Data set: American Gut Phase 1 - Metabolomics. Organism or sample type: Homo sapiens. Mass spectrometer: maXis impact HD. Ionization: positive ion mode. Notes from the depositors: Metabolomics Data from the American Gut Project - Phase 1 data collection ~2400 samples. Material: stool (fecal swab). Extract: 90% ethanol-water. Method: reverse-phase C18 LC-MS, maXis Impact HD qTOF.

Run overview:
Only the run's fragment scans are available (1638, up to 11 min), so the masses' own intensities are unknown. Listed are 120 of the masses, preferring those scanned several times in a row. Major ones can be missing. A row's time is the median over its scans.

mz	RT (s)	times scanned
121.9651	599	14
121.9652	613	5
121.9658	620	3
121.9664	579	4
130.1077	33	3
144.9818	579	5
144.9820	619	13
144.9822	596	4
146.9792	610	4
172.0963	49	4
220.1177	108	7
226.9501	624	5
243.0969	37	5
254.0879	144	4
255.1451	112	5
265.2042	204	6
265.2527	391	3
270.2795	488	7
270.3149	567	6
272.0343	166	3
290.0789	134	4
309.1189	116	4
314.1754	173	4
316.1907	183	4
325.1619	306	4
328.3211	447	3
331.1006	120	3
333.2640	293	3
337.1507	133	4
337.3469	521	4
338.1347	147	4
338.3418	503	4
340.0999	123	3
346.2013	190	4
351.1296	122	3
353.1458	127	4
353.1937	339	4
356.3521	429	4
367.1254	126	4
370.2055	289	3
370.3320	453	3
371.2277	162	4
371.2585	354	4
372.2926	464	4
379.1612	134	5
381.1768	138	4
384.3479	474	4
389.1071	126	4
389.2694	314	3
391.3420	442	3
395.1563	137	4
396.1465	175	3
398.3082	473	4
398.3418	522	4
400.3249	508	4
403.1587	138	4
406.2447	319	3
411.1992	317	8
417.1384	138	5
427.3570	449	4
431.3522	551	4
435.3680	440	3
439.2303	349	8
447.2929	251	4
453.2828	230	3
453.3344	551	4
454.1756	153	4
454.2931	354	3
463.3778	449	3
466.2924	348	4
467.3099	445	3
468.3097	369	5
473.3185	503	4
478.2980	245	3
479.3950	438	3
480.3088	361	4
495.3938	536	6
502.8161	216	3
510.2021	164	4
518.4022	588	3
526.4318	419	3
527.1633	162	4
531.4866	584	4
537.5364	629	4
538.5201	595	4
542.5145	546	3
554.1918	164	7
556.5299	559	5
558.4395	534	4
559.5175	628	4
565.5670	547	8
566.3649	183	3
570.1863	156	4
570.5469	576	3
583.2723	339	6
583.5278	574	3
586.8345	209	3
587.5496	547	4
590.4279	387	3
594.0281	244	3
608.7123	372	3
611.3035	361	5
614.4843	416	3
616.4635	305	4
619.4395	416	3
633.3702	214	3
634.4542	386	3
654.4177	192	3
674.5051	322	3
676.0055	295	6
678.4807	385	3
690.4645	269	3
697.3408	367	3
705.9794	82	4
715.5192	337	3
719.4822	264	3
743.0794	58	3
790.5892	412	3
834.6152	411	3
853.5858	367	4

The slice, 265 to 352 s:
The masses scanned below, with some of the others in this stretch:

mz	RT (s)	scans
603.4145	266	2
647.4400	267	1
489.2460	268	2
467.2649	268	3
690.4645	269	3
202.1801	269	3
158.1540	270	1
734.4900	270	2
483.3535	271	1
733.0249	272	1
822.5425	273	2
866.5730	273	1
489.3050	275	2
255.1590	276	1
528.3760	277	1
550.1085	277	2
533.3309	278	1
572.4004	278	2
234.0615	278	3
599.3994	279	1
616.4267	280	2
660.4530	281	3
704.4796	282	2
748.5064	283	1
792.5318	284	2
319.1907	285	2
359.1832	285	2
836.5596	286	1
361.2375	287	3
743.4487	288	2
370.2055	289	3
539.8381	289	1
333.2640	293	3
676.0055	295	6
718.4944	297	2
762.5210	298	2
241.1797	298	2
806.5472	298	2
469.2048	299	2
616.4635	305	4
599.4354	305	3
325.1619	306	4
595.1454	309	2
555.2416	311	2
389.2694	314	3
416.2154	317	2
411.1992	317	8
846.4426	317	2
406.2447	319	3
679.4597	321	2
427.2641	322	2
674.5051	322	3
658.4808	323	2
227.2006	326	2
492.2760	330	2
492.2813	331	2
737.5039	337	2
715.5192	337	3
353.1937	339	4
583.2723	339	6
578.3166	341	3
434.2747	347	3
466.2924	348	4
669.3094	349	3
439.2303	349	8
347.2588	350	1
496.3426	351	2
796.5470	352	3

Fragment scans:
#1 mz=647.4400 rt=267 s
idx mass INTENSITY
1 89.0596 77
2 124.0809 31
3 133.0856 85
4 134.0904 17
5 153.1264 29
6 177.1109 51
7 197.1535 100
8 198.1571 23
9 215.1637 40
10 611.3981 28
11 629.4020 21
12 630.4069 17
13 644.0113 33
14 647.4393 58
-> Low-mass fragments fit 89.0596 C4H9O2+. Formula: undetermined. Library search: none.

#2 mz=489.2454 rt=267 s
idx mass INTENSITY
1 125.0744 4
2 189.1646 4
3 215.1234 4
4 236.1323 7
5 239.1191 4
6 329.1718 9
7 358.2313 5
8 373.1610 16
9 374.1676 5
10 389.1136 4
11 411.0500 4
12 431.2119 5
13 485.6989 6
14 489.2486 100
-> Formula: undetermined. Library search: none.

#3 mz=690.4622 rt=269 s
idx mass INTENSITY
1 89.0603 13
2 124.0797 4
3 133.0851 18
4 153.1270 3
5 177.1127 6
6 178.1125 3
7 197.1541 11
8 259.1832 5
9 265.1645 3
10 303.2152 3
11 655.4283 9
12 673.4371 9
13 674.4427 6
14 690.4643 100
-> Tentative composition C32H68NO14+. Estimated probability 0.60.
Assigned peaks: 89.0603 = C4H9O2+; 153.1270 = C10H17O+; 197.1541 = C12H21O2+; 265.1645 = C12H25O6+; 303.2152 = C16H31O5+; 655.4283 = C32H63O13+; 673.4371 = C32H65O14+; 690.4643 = precursor

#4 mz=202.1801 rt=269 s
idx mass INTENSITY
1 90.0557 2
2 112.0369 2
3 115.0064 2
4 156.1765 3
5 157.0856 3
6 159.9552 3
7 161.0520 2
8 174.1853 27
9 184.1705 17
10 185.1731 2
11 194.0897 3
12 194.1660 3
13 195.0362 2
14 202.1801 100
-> C11H24NO2+; most likely C11H23NO2 as [M+H]+. No structure assigned.

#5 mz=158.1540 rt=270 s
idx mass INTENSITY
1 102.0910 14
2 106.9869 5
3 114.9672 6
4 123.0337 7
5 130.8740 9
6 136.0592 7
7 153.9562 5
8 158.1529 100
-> C9H20NO+; most likely C9H19NO as [M+H]+. No structure assigned.

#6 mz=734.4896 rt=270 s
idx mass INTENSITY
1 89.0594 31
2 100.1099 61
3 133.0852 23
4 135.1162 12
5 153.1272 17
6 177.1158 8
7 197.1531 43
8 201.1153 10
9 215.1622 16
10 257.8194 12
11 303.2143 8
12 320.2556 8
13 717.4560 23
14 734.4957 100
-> Low-mass fragments fit 135.1162 C10H15+, 89.0594 C4H9O2+. Formula: undetermined. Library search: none.

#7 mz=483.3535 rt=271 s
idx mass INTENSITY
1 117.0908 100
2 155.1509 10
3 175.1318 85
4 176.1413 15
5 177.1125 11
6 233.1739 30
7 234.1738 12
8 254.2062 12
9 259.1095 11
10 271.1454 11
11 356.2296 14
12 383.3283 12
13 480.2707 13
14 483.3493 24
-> [M+H]+ of C24H50O9, probably PPG (8), CC(O)COC(C)COC(C)COC(C)COC(C)COC(C)COC(C)COC(C)CO. Estimated probability 0.83. Likely class: Organooxygen compounds.
Assigned peaks: 117.0908 = C6H13O2+; 175.1318 = C9H19O3+; 233.1739 = C12H25O4+; 483.3493 = precursor
Chance of each structure for C24H50O9 [M+H]+: PPG (8), CC(O)COC(C)COC(C)COC(C)COC(C)COC(C)COC(C)COC(C)CO: 83%; CC(O)COC(C)COC(C)COC(C)COCC(C)OCC(C)OCC(C)OCC(C)O: 4%; something else: 13%

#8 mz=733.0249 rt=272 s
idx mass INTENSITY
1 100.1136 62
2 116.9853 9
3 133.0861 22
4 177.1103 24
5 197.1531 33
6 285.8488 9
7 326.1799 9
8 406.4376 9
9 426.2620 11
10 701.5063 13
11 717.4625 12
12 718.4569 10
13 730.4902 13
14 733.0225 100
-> Formula: undetermined. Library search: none.

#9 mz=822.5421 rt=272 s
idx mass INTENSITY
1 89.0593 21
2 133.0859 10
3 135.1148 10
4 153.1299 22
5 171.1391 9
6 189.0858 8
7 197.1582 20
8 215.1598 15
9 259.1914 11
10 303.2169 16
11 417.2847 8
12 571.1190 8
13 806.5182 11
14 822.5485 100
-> Low-mass fragments fit 89.0593 C4H9O2+. Formula: undetermined. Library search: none.

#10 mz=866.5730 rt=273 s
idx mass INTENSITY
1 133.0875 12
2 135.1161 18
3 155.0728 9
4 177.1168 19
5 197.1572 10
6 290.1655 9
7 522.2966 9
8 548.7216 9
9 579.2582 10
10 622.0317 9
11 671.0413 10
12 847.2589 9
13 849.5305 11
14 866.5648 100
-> Tentative composition C40H84NO18+. Another ion of the same compound would help confirm this.

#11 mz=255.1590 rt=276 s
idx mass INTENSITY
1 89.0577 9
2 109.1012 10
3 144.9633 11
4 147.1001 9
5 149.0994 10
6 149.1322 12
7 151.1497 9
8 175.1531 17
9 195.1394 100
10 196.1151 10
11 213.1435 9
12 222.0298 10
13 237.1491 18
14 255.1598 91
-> Tentative composition C14H23O4+.

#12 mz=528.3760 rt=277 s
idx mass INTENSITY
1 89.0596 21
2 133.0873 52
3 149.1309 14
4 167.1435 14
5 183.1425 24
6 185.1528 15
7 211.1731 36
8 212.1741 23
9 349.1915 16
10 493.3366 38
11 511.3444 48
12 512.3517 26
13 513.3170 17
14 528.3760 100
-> Neutral losses: H2O + NH3 to 493.3366. Low-mass fragments fit 167.1435 C11H19O+, 89.0596 C4H9O2+. Formula: undetermined. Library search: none.

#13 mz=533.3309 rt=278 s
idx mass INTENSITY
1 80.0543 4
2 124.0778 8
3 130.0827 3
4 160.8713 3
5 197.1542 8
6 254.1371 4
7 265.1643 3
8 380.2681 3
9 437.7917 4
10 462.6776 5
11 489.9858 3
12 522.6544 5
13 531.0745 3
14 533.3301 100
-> Tentative composition C27H49O10+. This spectrum alone may not be enough to confirm it.

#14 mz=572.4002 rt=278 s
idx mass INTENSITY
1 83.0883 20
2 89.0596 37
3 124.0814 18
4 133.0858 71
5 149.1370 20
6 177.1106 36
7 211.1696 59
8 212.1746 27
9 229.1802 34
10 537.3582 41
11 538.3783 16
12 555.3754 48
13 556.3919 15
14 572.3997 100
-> Low-mass fragments fit 89.0596 C4H9O2+. Formula: undetermined. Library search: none.

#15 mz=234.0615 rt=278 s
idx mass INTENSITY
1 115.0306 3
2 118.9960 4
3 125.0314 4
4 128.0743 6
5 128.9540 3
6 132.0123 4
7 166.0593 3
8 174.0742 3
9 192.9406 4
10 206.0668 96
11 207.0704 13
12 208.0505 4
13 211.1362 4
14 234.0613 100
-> Neutral losses: CO to 206.0668. Formula: undetermined. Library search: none.

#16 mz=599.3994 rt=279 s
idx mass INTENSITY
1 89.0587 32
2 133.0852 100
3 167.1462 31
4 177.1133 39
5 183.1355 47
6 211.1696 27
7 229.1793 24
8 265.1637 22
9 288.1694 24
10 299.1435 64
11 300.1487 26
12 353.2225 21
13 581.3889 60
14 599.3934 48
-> Neutral losses: H2O to 581.3889. Low-mass fragments fit 89.0587 C4H9O2+. Formula: undetermined. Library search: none.

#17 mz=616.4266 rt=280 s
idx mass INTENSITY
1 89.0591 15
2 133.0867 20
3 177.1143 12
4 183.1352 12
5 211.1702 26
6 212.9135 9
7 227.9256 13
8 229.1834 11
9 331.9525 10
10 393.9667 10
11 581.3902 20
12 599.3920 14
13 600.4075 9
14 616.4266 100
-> Neutral losses: H2O + NH3 to 581.3902. Low-mass fragments fit 89.0591 C4H9O2+. Formula: undetermined. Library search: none.

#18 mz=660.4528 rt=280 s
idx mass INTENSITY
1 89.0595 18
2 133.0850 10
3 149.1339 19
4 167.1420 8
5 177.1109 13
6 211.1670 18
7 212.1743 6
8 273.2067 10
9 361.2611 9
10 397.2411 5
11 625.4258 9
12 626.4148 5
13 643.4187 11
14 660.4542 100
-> Low-mass fragments fit 89.0595 C4H9O2+. Formula: undetermined. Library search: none.

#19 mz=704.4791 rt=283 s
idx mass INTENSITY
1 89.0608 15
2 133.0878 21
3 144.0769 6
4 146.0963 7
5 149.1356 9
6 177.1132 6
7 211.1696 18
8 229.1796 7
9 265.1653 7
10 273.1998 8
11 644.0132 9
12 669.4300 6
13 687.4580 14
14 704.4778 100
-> Low-mass fragments fit 146.0963 C10H12N+. Formula: undetermined. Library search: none.

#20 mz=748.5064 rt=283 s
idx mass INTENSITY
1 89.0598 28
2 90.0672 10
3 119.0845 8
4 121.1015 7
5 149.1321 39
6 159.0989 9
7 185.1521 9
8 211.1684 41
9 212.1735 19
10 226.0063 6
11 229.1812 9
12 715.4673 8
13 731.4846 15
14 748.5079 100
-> Low-mass fragments fit 149.1321 C11H17+, 121.1015 C9H13+, 119.0845 C9H11+, 89.0598 C4H9O2+. Formula: undetermined. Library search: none.

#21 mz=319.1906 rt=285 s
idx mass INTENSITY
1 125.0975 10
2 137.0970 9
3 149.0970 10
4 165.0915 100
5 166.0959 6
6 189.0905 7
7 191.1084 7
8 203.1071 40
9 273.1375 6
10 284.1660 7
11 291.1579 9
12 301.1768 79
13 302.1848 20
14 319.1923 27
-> C19H27O4+; most likely C19H26O4 as [M+H]+. No structure assigned. Estimated probability 0.84.
Assigned peaks: 165.0915 = C10H13O2+; 189.0905 = C12H13O2+; 203.1071 = C13H15O2+; 291.1579 = C17H23O4+; 319.1923 = precursor

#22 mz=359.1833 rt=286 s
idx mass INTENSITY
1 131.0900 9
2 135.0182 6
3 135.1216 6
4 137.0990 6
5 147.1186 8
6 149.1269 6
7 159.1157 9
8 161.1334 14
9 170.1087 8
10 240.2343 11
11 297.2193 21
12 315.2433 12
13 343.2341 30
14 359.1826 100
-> Tentative composition C21H27O5+. A better scan would help confirm this.

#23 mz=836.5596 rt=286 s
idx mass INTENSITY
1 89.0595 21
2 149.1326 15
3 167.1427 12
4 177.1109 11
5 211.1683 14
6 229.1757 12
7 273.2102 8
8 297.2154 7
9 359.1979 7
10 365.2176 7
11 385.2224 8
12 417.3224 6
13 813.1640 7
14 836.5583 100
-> Low-mass fragments fit 149.1326 C11H17+, 89.0595 C4H9O2+. Formula: undetermined. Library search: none.

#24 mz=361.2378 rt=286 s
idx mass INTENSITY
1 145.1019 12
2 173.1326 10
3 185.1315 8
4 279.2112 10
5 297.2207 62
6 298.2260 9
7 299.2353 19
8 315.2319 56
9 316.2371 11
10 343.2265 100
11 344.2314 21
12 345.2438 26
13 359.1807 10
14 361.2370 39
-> Composition C22H33O4+; not identified further. Estimated probability 1.00.
Assigned peaks: 173.1326 = C13H17+; 185.1315 = C14H17+; 279.2112 = C21H27+; 297.2207 = C21H29O+; 299.2353 = C21H31O+; 315.2319 = C21H31O2+; 343.2265 = C22H31O3+; 361.2370 = precursor

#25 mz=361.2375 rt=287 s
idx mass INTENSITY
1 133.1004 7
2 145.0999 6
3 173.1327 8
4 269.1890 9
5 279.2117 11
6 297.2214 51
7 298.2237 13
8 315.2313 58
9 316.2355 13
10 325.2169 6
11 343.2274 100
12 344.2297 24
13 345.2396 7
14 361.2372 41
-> Composition C22H33O4+; not identified further. Estimated probability 1.00.
Assigned peaks: 173.1327 = C13H17+; 269.1890 = C19H25O+; 279.2117 = C21H27+; 297.2214 = C21H29O+; 315.2313 = C21H31O2+; 325.2169 = C22H29O2+; 343.2274 = C22H31O3+; 361.2372 = precursor

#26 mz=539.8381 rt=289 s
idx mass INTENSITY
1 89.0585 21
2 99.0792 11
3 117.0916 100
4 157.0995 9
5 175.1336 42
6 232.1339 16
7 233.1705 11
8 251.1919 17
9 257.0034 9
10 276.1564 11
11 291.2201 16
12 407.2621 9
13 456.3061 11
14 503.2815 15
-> Low-mass fragments fit 117.0916 C6H13O2+. Formula: undetermined. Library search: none.

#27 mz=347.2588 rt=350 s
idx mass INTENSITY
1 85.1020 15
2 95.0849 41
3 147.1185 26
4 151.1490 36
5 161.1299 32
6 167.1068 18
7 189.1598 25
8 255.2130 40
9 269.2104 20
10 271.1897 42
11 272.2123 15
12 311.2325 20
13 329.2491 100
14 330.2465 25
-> Tentative composition C22H35O3+.

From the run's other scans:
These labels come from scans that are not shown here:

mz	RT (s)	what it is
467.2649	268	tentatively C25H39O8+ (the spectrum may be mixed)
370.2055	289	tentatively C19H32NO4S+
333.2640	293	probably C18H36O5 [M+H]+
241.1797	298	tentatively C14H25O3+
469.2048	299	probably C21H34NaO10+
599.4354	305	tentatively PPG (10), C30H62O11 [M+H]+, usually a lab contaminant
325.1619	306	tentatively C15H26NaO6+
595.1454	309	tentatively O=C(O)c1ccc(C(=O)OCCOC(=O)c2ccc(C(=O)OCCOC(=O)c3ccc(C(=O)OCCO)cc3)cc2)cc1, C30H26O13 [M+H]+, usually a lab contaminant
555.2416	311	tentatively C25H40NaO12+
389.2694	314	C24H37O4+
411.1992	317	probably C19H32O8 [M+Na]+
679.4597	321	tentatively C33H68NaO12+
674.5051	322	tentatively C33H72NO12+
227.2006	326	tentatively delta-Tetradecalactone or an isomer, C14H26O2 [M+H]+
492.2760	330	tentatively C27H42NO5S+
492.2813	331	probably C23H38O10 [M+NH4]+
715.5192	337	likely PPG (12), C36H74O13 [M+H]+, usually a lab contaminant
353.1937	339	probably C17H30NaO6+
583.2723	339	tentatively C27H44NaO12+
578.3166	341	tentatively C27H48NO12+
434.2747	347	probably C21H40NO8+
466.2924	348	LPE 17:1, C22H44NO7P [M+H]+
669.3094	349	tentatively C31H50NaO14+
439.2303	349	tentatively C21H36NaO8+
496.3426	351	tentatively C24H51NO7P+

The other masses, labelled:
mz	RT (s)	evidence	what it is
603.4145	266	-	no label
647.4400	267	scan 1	no label
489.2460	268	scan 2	no label
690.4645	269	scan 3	tentatively C32H68NO14+, in a PEG-type series, so probably a contaminant
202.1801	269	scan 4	probably C11H23NO2 [M+H]+
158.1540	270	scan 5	probably C9H19NO [M+H]+
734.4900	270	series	likely an ethoxylated polymer, in a series 44.026 Da apart in neutral mass
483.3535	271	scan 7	likely PPG (8), C24H50O9 [M+H]+, usually a lab contaminant
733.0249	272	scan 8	no label
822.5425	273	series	likely an ethoxylated polymer, in a series 44.026 Da apart in neutral mass
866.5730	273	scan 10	tentatively C40H84NO18+, in a PEG-type series, so probably a contaminant
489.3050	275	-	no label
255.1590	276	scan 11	tentatively C14H23O4+
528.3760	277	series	likely an ethoxylated polymer, in a series 44.026 Da apart in neutral mass
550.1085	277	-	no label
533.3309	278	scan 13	tentatively C27H49O10+
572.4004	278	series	likely an ethoxylated polymer, in a series 44.026 Da apart in neutral mass
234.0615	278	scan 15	no label
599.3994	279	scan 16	no label
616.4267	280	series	likely an ethoxylated polymer, in a series 44.026 Da apart in neutral mass
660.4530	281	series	likely an ethoxylated polymer, in a series 44.026 Da apart in neutral mass
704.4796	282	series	likely an ethoxylated polymer, in a series 44.026 Da apart in neutral mass
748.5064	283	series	likely an ethoxylated polymer, in a series 44.026 Da apart in neutral mass
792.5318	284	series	likely an ethoxylated polymer, in a series 44.026 Da apart in neutral mass
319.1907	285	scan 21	probably C19H26O4 [M+H]+
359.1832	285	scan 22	tentatively C21H27O5+
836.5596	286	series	likely an ethoxylated polymer, in a series 44.026 Da apart in neutral mass
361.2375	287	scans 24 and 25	C22H33O4+
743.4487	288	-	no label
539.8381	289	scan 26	no label
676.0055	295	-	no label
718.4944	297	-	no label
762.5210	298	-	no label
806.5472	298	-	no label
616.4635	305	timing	probably [M+NH4]+ of the molecule that gives 599.4354 (tentatively PPG (10)), usually a lab contaminant
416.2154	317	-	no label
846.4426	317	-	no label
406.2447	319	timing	probably [M+NH4]+ of the molecule that gives 411.1992 (C19H32O8)
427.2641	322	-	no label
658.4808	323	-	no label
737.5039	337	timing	probably [M+Na]+ of the molecule that gives 715.5192 (likely PPG (12)), usually a lab contaminant
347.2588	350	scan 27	tentatively C22H35O3+
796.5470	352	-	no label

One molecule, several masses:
- At 305 s, 2 masses probably come from one molecule, tentatively PPG (10) (C30H62O11), usually a lab contaminant: 599.4354 [M+H]+ and 616.4635 [M+NH4]+.
- At 317 s, 2 masses probably come from one molecule, C19H32O8: 411.1992 [M+Na]+ and 406.2447 [M+NH4]+.
- At 337 s, 2 masses probably come from one molecule, likely PPG (12) (C36H74O13), usually a lab contaminant: 715.5192 [M+H]+ and 737.5039 [M+Na]+.